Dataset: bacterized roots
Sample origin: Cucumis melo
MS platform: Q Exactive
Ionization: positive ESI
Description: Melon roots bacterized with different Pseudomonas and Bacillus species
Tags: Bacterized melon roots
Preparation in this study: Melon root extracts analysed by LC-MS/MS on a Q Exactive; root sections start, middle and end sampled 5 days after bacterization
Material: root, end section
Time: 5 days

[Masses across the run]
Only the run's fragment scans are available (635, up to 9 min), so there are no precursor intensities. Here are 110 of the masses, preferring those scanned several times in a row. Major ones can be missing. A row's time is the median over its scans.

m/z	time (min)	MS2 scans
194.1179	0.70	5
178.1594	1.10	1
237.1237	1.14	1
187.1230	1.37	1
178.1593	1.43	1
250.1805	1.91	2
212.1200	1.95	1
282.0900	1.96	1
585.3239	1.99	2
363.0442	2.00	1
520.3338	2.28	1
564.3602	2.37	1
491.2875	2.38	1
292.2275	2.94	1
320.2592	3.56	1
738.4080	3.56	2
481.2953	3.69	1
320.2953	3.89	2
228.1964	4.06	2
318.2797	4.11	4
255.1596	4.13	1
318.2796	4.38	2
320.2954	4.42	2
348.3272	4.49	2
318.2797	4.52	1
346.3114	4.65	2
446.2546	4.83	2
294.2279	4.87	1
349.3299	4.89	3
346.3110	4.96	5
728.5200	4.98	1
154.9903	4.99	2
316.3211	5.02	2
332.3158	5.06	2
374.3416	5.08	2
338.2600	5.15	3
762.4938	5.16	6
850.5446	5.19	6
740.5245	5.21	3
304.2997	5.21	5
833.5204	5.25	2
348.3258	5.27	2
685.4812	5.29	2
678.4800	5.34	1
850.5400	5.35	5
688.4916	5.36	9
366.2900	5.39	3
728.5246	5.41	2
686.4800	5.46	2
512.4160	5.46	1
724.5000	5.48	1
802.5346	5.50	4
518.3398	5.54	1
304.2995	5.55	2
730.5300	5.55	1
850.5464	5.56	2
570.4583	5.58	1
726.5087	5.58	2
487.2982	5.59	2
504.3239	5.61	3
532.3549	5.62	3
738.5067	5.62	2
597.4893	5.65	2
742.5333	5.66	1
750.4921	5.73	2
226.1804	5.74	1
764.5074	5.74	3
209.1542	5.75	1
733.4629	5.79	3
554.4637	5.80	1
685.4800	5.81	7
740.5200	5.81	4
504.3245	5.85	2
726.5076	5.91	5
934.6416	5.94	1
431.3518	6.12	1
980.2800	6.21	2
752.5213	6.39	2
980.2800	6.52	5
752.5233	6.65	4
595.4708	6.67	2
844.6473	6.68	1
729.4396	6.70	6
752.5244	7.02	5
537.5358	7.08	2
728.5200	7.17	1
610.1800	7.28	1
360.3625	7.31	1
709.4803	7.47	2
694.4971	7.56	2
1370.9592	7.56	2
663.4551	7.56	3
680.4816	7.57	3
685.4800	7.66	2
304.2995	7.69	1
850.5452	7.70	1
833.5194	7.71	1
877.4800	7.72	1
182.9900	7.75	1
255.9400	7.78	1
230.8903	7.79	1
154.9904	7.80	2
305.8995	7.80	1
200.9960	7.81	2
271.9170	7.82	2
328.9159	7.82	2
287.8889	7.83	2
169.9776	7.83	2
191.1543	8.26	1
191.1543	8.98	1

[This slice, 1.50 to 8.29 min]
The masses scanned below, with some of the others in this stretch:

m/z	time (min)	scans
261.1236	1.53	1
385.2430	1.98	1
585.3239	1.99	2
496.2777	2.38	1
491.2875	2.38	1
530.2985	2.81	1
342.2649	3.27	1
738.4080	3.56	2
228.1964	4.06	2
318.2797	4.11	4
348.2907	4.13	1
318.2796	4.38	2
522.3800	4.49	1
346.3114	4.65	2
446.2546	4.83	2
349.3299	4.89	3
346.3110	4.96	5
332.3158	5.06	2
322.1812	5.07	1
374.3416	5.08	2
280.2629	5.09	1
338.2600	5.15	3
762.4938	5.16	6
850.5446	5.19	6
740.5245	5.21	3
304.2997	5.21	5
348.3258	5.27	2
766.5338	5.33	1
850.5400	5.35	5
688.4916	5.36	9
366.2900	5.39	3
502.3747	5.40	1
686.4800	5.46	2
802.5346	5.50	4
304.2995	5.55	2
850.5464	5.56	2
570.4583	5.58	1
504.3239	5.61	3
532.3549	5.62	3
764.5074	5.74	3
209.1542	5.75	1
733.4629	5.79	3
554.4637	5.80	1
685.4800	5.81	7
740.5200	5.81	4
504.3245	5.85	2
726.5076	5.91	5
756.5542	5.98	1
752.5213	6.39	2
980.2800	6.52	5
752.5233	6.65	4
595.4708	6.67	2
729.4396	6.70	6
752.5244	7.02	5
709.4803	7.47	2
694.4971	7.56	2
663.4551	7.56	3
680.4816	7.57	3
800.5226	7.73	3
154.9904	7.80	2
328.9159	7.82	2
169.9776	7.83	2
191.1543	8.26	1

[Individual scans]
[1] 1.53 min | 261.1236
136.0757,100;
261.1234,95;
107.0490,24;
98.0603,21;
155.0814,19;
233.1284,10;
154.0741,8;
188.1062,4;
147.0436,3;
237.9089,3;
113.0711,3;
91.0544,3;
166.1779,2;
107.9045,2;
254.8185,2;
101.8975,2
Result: Formula C14H16N2O3, ion [M+H]+. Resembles cyclo(tyrosyl-prolyl) (O=C1C(Cc2ccc(O)cc2)N=C(O)C2CCCN12) but not peak for peak; possibly an isomer.
Fragment ions: 98.0603: C5H8NO+; 107.0490: C7H7O+; 113.0711: C5H9N2O+; 136.0757: C8H10NO+; 147.0436: C9H7O2+; 155.0814: C7H11N2O2+; 188.1062: C12H14NO+ (loss of C2H3NO2); 233.1284: C13H17N2O2+ (loss of CO); 261.1234: precursor

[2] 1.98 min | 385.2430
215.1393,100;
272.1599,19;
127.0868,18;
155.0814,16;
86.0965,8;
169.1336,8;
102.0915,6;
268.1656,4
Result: Ion C18H33N4O5+, likely [M+H]+ of C18H32N4O5; structure open. (p = 1.00).
Fragment ions: 86.0965: C5H12N+; 102.0915: C5H12NO+; 127.0868: C6H11N2O+; 155.0814: C7H11N2O2+; 169.1336: C9H17N2O+; 215.1393: C10H19N2O3+; 272.1599: C12H22N3O4+
Candidates for C18H32N4O5 [M+H]+, with the chance of each: CCC(C)C(N)C(=O)NCC(=O)N1CCCC1C(=O)NC(C(=O)O)C(C)C (in silico) (0.11); CC(C)CC(N)C(=O)NCC(=O)N1CCCC1C(=O)NC(C(=O)O)C(C)C (in silico) (0.11); other (0.78)

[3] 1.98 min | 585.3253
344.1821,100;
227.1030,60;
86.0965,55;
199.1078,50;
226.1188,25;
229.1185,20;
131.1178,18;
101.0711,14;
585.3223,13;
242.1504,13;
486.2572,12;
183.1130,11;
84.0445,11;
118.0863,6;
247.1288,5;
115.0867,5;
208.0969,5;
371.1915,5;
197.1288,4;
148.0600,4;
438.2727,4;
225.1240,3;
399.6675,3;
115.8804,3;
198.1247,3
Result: Ion C26H45N6O9+, likely [M+H]+ of C26H44N6O9; structure open. (p = 0.96). Likely class: Carboxylic acids and derivatives.
Fragment ions: 84.0445: C4H6NO+; 86.0965: C5H12N+; 101.0711: C4H9N2O+; 115.0867: C5H11N2O+; 118.0863: C5H12NO2+; 131.1178: C6H15N2O+; 148.0600: C5H10NO4+; 183.1130: C9H15N2O2+; 197.1288: C10H17N2O2+; 199.1078: C9H15N2O3+; 208.0969: C11H14NO3+; 226.1188: C10H16N3O3+; 229.1185: C10H17N2O4+; 242.1504: C11H20N3O3+; 247.1288: C10H19N2O5+; 344.1821: C15H26N3O6+; 371.1915: C16H27N4O6+; 486.2572: C21H36N5O8+ (loss of C5H9NO); 585.3223: precursor
Candidates for C26H44N6O9 [M+H]+, with the chance of each: CC(C)CC(N)C(=O)NC(CCC(N)=O)C(=O)N1CCCC1C(=O)NC(CCC(=O)O)C(=O)NC(C(=O)O)C(C)C (in silico) (0.11); CCC(C)C(N)C(=O)NC(CCC(N)=O)C(=O)N1CCCC1C(=O)NC(CCC(=O)O)C(=O)NC(C(=O)O)C(C)C (in silico) (0.07); other (0.82)

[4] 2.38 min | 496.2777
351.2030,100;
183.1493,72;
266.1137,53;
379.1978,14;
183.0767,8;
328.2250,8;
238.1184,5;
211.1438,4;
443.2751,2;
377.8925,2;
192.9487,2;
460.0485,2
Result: Ion C23H38N5O7+, likely [M+H]+ of C23H37N5O7; structure open. (p = 0.97).
Fragment ions: 183.0767: C8H11N2O3+; 183.1493: C10H19N2O+; 211.1438: C11H19N2O2+; 238.1184: C11H16N3O3+; 266.1137: C12H16N3O4+; 351.2030: C17H27N4O4+; 379.1978: C18H27N4O5+
Candidates for C23H37N5O7 [M+H]+, with the chance of each: CCC(C)C(NC(=O)C1CCCN1C(=O)CNC(=O)C1CCC(=O)N1)C(=O)NC(C(=O)O)C(C)C (in silico) (0.15); CC(C)CC(NC(=O)C1CCCN1C(=O)CNC(=O)C1CCC(=O)N1)C(=O)NC(C(=O)O)C(C)C (in silico) (0.04); other (0.81)

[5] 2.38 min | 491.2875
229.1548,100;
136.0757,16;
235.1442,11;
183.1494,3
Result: The ion is C25H39N4O6+. (p = 0.99). Likely class: Carboxylic acids and derivatives.
Fragment ions: 136.0757: C8H10NO+; 229.1548: C11H21N2O3+; 235.1442: C13H19N2O2+

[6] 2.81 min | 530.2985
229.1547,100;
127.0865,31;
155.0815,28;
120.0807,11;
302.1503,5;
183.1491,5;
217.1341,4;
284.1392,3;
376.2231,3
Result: Ion C27H40N5O6+, likely [M+H]+ of C27H39N5O6; structure open. (p = 0.98). Likely class: Polypeptides.
Fragment ions: 120.0807: C8H10N+; 127.0865: C6H11N2O+; 155.0815: C7H11N2O2+; 183.1491: C10H19N2O+; 229.1547: C11H21N2O3+; 302.1503: C16H20N3O3+
Candidates for C27H39N5O6 [M+H]+, with the chance of each: CCC(C)C(NC(=O)C1CCCN1C(=O)C(Cc1ccccc1)NC(=O)C1CCCN1C(=O)CN)C(=O)O (0.49); CC(C)CC(NC(=O)C1CCCN1C(=O)C(Cc1ccccc1)NC(=O)C1CCCN1C(=O)CN)C(=O)O (0.21); other (0.30)

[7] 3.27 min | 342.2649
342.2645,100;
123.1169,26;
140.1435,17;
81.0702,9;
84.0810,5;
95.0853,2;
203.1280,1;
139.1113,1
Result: The ion is C19H36NO4+. (p = 1.00).
Fragment ions: 81.0702: C6H9+; 84.0810: C5H10N+; 95.0853: C7H11+; 123.1169: C9H15+; 140.1435: C9H18N+; 203.1280: C10H19O4+; 342.2645: precursor

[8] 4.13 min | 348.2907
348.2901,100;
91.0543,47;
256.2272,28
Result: Ion C22H38NO2+, likely [M]+ of C22H38NO2; structure open. (p = 0.97). Likely class: Benzene and substituted derivatives.
Fragment ions: 91.0543: C7H7+; 256.2272: C15H30NO2+ (loss of C7H8); 348.2901: precursor
Candidates for C22H38NO2 [M]+, with the chance of each: C[N+](C)(CCCCCCCCCCCCC(=O)O)Cc1ccccc1 (in silico) (0.16); Benzyl-(1-methoxycarbonyl-undecyl)-dimethyl-ammonium, CCCCCCCCCCC(C(=O)OC)[N+](C)(C)Cc1ccccc1 (0.07); other (0.77)

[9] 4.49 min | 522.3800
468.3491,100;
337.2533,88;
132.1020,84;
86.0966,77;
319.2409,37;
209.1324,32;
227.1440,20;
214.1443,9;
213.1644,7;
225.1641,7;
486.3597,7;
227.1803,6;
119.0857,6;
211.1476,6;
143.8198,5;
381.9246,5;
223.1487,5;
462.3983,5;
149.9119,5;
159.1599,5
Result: Leucocholic acid, CC(C)CC(NC(=O)CCC(C)C1CCC2C3C(O)CC4CC(O)CCC4(C)C3CC(O)C12C)C(=O)O or a close isomer (C30H51NO6, [M+H]+). (p = 0.96). Likely class: Steroids and steroid derivatives.
Fragment ions: 86.0966: C5H12N+; 119.0857: C9H11+; 132.1020: C6H14NO2+; 209.1324: C16H17+; 211.1476: C16H19+; 213.1644: C16H21+; 214.1443: C11H20NO3+; 223.1487: C17H19+; 225.1641: C17H21+; 227.1440: C16H19O+; 227.1803: C17H23+; 468.3491: C30H46NO3+ (loss of 3 H2O); 486.3597: C30H48NO4+ (loss of 2 H2O)
Candidates for C30H51NO6 [M+H]+, with the chance of each: Leucocholic acid, CC(C)CC(NC(=O)CCC(C)C1CCC2C3C(O)CC4CC(O)CCC4(C)C3CC(O)C12C)C(=O)O (0.08); Ile-CA, CCC(C)C(NC(=O)CCC(C)C1CCC2C3C(O)CC4CC(O)CCC4(C)C3CC(O)C12C)C(=O)O (0.06); CC(CCC(=O)NCCCCCC(=O)O)C1CCC2C3C(O)CC4CC(O)CCC4(C)C3CC(O)C12C (0.06); CCC(C)C(NC(=O)CCC(C)C1CCC2C3CC(O)C4CC(O)CCC4(C)C3CC(O)C12C)C(=O)O (0.03); COC(=O)C(NC(=O)CCC(C)C1CCC2C3C(O)CC4CC(O)CCC4(C)C3CC(O)C12C)C(C)C (0.03); other (0.74)

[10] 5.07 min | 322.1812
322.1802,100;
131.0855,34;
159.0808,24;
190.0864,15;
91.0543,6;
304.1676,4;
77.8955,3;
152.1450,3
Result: Ion C21H24NO2+, likely [M+H]+ of C21H23NO2; structure open. (p = 0.99).
Fragment ions: 91.0543: C7H7+; 131.0855: C10H11+; 159.0808: C11H11O+; 190.0864: C11H12NO2+; 322.1802: precursor
Candidates for C21H23NO2 [M+H]+, with the chance of each: 2-benzylidene-1-(4-morpholin-4-ylphenyl)butan-1-one, CCC(=Cc1ccccc1)C(=O)c1ccc(N2CCOCC2)cc1 (0.12); Cc1ccc(C=CC(=O)c2ccc(N3CCOCC3)cc2)c(C)c1 (0.09); other (0.79)

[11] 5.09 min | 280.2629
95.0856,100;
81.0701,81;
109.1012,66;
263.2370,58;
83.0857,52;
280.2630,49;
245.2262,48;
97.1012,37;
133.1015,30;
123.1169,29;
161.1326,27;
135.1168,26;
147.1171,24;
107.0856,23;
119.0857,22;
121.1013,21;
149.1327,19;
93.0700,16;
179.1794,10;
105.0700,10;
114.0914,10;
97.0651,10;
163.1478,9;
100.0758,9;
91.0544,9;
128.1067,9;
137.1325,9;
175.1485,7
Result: The ion is C18H34NO+. (p = 0.99).
Fragment ions: 81.0701: C6H9+; 83.0857: C6H11+; 91.0544: C7H7+; 93.0700: C7H9+; 95.0856: C7H11+; 97.0651: C6H9O+; 97.1012: C7H13+; 100.0758: C5H10NO+; 105.0700: C8H9+; 107.0856: C8H11+; 109.1012: C8H13+; 114.0914: C6H12NO+; 119.0857: C9H11+; 121.1013: C9H13+; 123.1169: C9H15+; 128.1067: C7H14NO+; 133.1015: C10H13+; 135.1168: C10H15+; 137.1325: C10H17+; 147.1171: C11H15+; 149.1327: C11H17+; 163.1478: C12H19+; 179.1794: C13H23+; 245.2262: C18H29+ (loss of H2O + NH3); 263.2370: C18H31O+ (loss of NH3); 280.2630: precursor

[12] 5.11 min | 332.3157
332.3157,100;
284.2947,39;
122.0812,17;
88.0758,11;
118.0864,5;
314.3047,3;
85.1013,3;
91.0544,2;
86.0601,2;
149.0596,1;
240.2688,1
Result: Best ion formula, uncertain: C19H42NO3+. (p = 0.71).
Fragment ions: 85.1013: C6H13+; 86.0601: C4H8NO+; 88.0758: C4H10NO+; 91.0544: C7H7+; 118.0864: C5H12NO2+; 122.0812: C4H12NO3+; 284.2947: C18H38NO+ (loss of CH4O2); 314.3047: C19H40NO2+ (loss of H2O); 332.3157: precursor

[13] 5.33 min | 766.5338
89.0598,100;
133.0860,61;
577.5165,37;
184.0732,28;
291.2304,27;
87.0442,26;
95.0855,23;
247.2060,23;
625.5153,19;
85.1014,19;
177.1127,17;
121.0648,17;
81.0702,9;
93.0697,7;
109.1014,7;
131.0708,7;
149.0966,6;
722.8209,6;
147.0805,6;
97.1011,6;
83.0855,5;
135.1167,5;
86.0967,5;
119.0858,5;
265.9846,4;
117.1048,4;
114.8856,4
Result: The ion is C39H76NO13+. (p = 0.93).
Fragment ions: 81.0702: C6H9+; 83.0855: C6H11+; 85.1014: C6H13+; 87.0442: C4H7O2+; 89.0598: C4H9O2+; 93.0697: C7H9+; 95.0855: C7H11+; 97.1011: C7H13+; 109.1014: C8H13+; 119.0858: C9H11+; 121.0648: C8H9O+; 131.0708: C6H11O3+; 133.0860: C6H13O3+; 135.1167: C10H15+; 147.0805: C10H11O+; 149.0966: C10H13O+; 177.1127: C8H17O4+; 247.2060: C17H27O+; 577.5165: C37H69O4+

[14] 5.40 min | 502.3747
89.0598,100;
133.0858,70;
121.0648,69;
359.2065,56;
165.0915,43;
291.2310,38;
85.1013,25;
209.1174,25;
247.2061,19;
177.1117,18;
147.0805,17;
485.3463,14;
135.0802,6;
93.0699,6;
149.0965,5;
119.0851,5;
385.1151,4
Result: The ion is C27H52NO7+. (p = 1.00). Likely class: Benzene and substituted derivatives.
Fragment ions: 85.1013: C6H13+; 93.0699: C7H9+; 119.0851: C9H11+; 121.0648: C8H9O+; 135.0802: C9H11O+; 147.0805: C10H11O+; 149.0965: C10H13O+; 165.0915: C10H13O2+; 209.1174: C12H17O3+; 247.2061: C17H27O+; 359.2065: C18H31O7+; 485.3463: C27H49O7+ (loss of NH3)

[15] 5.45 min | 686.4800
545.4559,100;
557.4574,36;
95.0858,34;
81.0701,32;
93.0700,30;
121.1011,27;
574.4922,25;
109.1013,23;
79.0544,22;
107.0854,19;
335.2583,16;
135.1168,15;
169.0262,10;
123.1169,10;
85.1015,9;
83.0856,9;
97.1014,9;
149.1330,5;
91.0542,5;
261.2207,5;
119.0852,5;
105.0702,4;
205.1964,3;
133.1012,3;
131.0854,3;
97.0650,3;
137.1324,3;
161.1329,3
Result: Level 3: PE 32:3 | C37H68NO8P | [M+H]+.
Fragment ions: 79.0544: C6H7+; 81.0701: C6H9+; 83.0856: C6H11+; 85.1015: C6H13+; 91.0542: C7H7+; 93.0700: C7H9+; 95.0858: C7H11+; 97.1014: C7H13+; 107.0854: C8H11+; 109.1013: C8H13+; 119.0852: C9H11+; 121.1011: C9H13+; 123.1169: C9H15+; 135.1168: C10H15+; 149.1330: C11H17+; 169.0262: C4H10O5P+; 261.2207: C18H29O+; 335.2583: C21H35O3+; 545.4559: C35H61O4+; 557.4574: C36H61O4+

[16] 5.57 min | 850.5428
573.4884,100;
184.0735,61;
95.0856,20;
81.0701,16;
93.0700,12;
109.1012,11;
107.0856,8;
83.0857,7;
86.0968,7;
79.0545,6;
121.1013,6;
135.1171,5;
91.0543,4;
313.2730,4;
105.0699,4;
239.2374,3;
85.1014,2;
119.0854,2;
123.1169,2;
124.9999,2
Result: The ion is C43H81NO13P+. (p = 0.99). Likely class: Glycerophospholipids.
Fragment ions: 79.0545: C6H7+; 81.0701: C6H9+; 83.0857: C6H11+; 91.0543: C7H7+; 93.0700: C7H9+; 95.0856: C7H11+; 107.0856: C8H11+; 109.1012: C8H13+; 121.1013: C9H13+; 135.1171: C10H15+; 184.0735: C5H15NO4P+; 573.4884: C37H65O4+

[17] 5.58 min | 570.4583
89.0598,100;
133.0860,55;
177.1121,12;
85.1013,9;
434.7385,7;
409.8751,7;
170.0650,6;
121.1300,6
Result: Ion C29H64NO9+, likely [M+NH4]+ of C29H60O9; structure open. (p = 0.93). Likely class: Organooxygen compounds.
Fragment ions: 85.1013: C6H13+; 89.0598: C4H9O2+; 133.0860: C6H13O3+; 177.1121: C8H17O4+
Candidates for C29H60O9 [M+NH4]+, with the chance of each: CCCCCCCCCCCC(C)OCCOCCOCCOCCOCCOCCOCCOCCO (0.26); CCCCCCCCCCCCCOCCOCCOCCOCCOCCOCCOCCOCCO (0.14); CCCCCCCCCCC(CC)OCCOCCOCCOCCOCCOCCOCCOCCO (in silico) (0.04); CCCCCCC(CCCCCC)OCCOCCOCCOCCOCCOCCOCCOCCO (in silico) (0.03); other (0.53)

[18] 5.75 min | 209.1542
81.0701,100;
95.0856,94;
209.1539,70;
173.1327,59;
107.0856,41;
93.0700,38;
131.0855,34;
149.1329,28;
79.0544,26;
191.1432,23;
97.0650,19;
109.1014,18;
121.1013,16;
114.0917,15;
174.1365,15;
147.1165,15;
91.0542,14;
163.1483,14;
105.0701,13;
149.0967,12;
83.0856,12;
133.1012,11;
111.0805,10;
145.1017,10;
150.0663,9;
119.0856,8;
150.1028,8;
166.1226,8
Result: The ion is C13H21O2+. (p = 1.00).
Fragment ions: 79.0544: C6H7+; 81.0701: C6H9+; 83.0856: C6H11+; 91.0542: C7H7+; 93.0700: C7H9+; 95.0856: C7H11+; 97.0650: C6H9O+; 105.0701: C8H9+; 107.0856: C8H11+; 109.1014: C8H13+; 111.0805: C7H11O+ (loss of C6H10O); 119.0856: C9H11+ (loss of C4H10O2); 121.1013: C9H13+ (loss of C4H8O2); 131.0855: C10H11+; 133.1012: C10H13+ (loss of C3H8O2); 145.1017: C11H13+; 147.1165: C11H15+ (loss of C2H6O2); 149.0967: C10H13O+ (loss of C3H8O); 149.1329: C11H17+ (loss of C2H4O2); 163.1483: C12H19+ (loss of CH2O2); 173.1327: C13H17+ (loss of 2 H2O); 191.1432: C13H19O+ (loss of H2O); 209.1539: precursor

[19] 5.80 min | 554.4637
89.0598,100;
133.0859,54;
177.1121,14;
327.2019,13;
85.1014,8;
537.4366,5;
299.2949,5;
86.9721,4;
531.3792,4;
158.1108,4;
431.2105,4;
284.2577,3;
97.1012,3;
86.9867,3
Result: Ion C29H64NO8+, likely [M+NH4]+ of C29H60O8; structure open. (p = 0.96). Likely class: Organooxygen compounds.
Fragment ions: 85.1014: C6H13+; 299.2949: C19H39O2+; 327.2019: C14H31O8+; 537.4366: C29H61O8+ (loss of NH3)
Candidates for C29H60O8 [M+NH4]+, with the chance of each: CCCCCCCCCCCCCCCOCCOCCOCCOCCOCCOCCOCCO (0.48); other (0.52)

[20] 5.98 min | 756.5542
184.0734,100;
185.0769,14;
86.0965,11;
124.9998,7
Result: Ion C42H79NO8P+, likely [M+H]+ of C42H78NO8P; structure open. (p = 0.94).
Fragment ions: 86.0965: C5H12N+; 124.9998: C2H6O4P+; 184.0734: C5H15NO4P+

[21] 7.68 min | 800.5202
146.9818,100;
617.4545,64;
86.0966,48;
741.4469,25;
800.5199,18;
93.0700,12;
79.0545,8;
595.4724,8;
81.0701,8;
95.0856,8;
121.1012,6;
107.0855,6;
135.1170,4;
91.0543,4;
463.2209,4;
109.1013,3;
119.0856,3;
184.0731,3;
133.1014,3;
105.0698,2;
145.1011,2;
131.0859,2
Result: The ion is C44H76NNaO8P+. (p = 0.97). Likely class: Glycerophospholipids.
Fragment ions: 79.0545: C6H7+; 81.0701: C6H9+; 86.0966: C5H12N+; 93.0700: C7H9+; 95.0856: C7H11+; 107.0855: C8H11+; 121.1012: C9H13+; 135.1170: C10H15+; 146.9818: C2H5NaO4P+; 741.4469: C41H67NaO8P+ (loss of C3H9N); 800.5199: precursor

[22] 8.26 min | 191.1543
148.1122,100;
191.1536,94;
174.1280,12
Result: Ion C12H19N2+, likely [M+H]+ of C12H18N2; structure open. (p = 0.90).
Fragment ions: 148.1122: C10H14N+ (loss of C2H5N); 174.1280: C12H16N+ (loss of NH3); 191.1536: precursor

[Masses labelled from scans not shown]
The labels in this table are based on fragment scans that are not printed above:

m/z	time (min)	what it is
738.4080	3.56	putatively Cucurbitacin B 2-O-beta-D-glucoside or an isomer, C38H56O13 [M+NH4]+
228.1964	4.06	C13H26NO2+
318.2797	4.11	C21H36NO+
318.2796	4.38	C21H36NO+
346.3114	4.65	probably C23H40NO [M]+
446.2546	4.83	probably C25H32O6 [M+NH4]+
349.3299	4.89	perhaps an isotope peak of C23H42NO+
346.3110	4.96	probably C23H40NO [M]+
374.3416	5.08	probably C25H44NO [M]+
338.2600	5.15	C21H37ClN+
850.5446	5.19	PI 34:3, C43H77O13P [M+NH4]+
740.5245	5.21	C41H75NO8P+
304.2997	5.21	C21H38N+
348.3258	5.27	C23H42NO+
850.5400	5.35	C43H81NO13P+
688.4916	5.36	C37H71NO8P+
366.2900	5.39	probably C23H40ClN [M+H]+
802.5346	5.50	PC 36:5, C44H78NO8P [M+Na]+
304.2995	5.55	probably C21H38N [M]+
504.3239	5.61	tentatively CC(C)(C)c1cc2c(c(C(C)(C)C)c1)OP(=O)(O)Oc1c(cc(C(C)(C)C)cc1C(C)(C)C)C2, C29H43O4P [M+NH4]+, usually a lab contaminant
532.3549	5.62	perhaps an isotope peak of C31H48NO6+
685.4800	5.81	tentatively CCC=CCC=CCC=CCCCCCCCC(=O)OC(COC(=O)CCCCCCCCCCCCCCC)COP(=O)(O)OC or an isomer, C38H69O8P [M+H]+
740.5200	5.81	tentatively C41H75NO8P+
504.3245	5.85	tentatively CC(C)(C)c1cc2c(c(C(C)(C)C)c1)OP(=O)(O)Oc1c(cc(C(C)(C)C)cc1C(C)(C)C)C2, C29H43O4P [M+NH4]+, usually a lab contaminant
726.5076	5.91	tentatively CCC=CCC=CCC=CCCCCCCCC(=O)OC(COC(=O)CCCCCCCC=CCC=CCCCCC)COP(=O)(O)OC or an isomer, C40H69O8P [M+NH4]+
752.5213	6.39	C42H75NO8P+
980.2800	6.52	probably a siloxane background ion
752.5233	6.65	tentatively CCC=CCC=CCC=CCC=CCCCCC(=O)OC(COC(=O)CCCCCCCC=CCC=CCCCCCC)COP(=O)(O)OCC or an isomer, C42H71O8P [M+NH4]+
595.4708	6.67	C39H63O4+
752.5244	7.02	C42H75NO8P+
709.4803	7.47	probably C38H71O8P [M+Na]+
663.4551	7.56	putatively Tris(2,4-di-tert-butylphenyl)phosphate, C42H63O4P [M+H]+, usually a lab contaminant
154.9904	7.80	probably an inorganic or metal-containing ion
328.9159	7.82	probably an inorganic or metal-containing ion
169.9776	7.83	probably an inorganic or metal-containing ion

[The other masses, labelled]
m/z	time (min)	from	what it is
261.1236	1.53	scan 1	tentatively cyclo(tyrosyl-prolyl) or an isomer, C14H16N2O3 [M+H]+
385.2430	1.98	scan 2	probably C18H32N4O5 [M+H]+
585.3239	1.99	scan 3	probably C26H44N6O9 [M+H]+
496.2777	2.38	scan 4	probably C23H37N5O7 [M+H]+
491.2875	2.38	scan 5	C25H39N4O6+
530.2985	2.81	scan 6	probably C27H39N5O6 [M+H]+
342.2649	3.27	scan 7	C19H36NO4+
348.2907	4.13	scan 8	probably C22H38NO2 [M]+
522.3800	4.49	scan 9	Leucocholic acid or an isomer, C30H51NO6 [M+H]+
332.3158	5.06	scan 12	tentatively C19H42NO3+
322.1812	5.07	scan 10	probably C21H23NO2 [M+H]+
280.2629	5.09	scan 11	C18H34NO+
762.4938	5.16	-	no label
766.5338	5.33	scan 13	C39H76NO13+
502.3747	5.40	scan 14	C27H52NO7+, in a PEG-type series, so probably a contaminant
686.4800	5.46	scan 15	PE 32:3, C37H68NO8P [M+H]+
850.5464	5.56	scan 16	C43H81NO13P+
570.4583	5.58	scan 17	probably C29H60O9 [M+NH4]+
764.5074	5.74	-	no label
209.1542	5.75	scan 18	C13H21O2+
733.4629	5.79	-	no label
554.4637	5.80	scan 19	probably C29H60O8 [M+NH4]+
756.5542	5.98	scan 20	probably C42H78NO8P [M+H]+
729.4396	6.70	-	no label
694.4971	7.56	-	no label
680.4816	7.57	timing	probably [M+NH4]+ of the molecule that gives 663.4551 (putatively Tris(2,4-di-tert-butylphenyl)phosphate), usually a lab contaminant
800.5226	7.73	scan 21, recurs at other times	C44H76NNaO8P+ (perhaps background, or a peak's tail)
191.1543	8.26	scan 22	probably C12H18N2 [M+H]+

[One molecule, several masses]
- At 7.56 min, 2 masses probably come from one molecule, putatively Tris(2,4-di-tert-butylphenyl)phosphate (C42H63O4P), usually a lab contaminant: 663.4551 [M+H]+ and 680.4816 [M+NH4]+.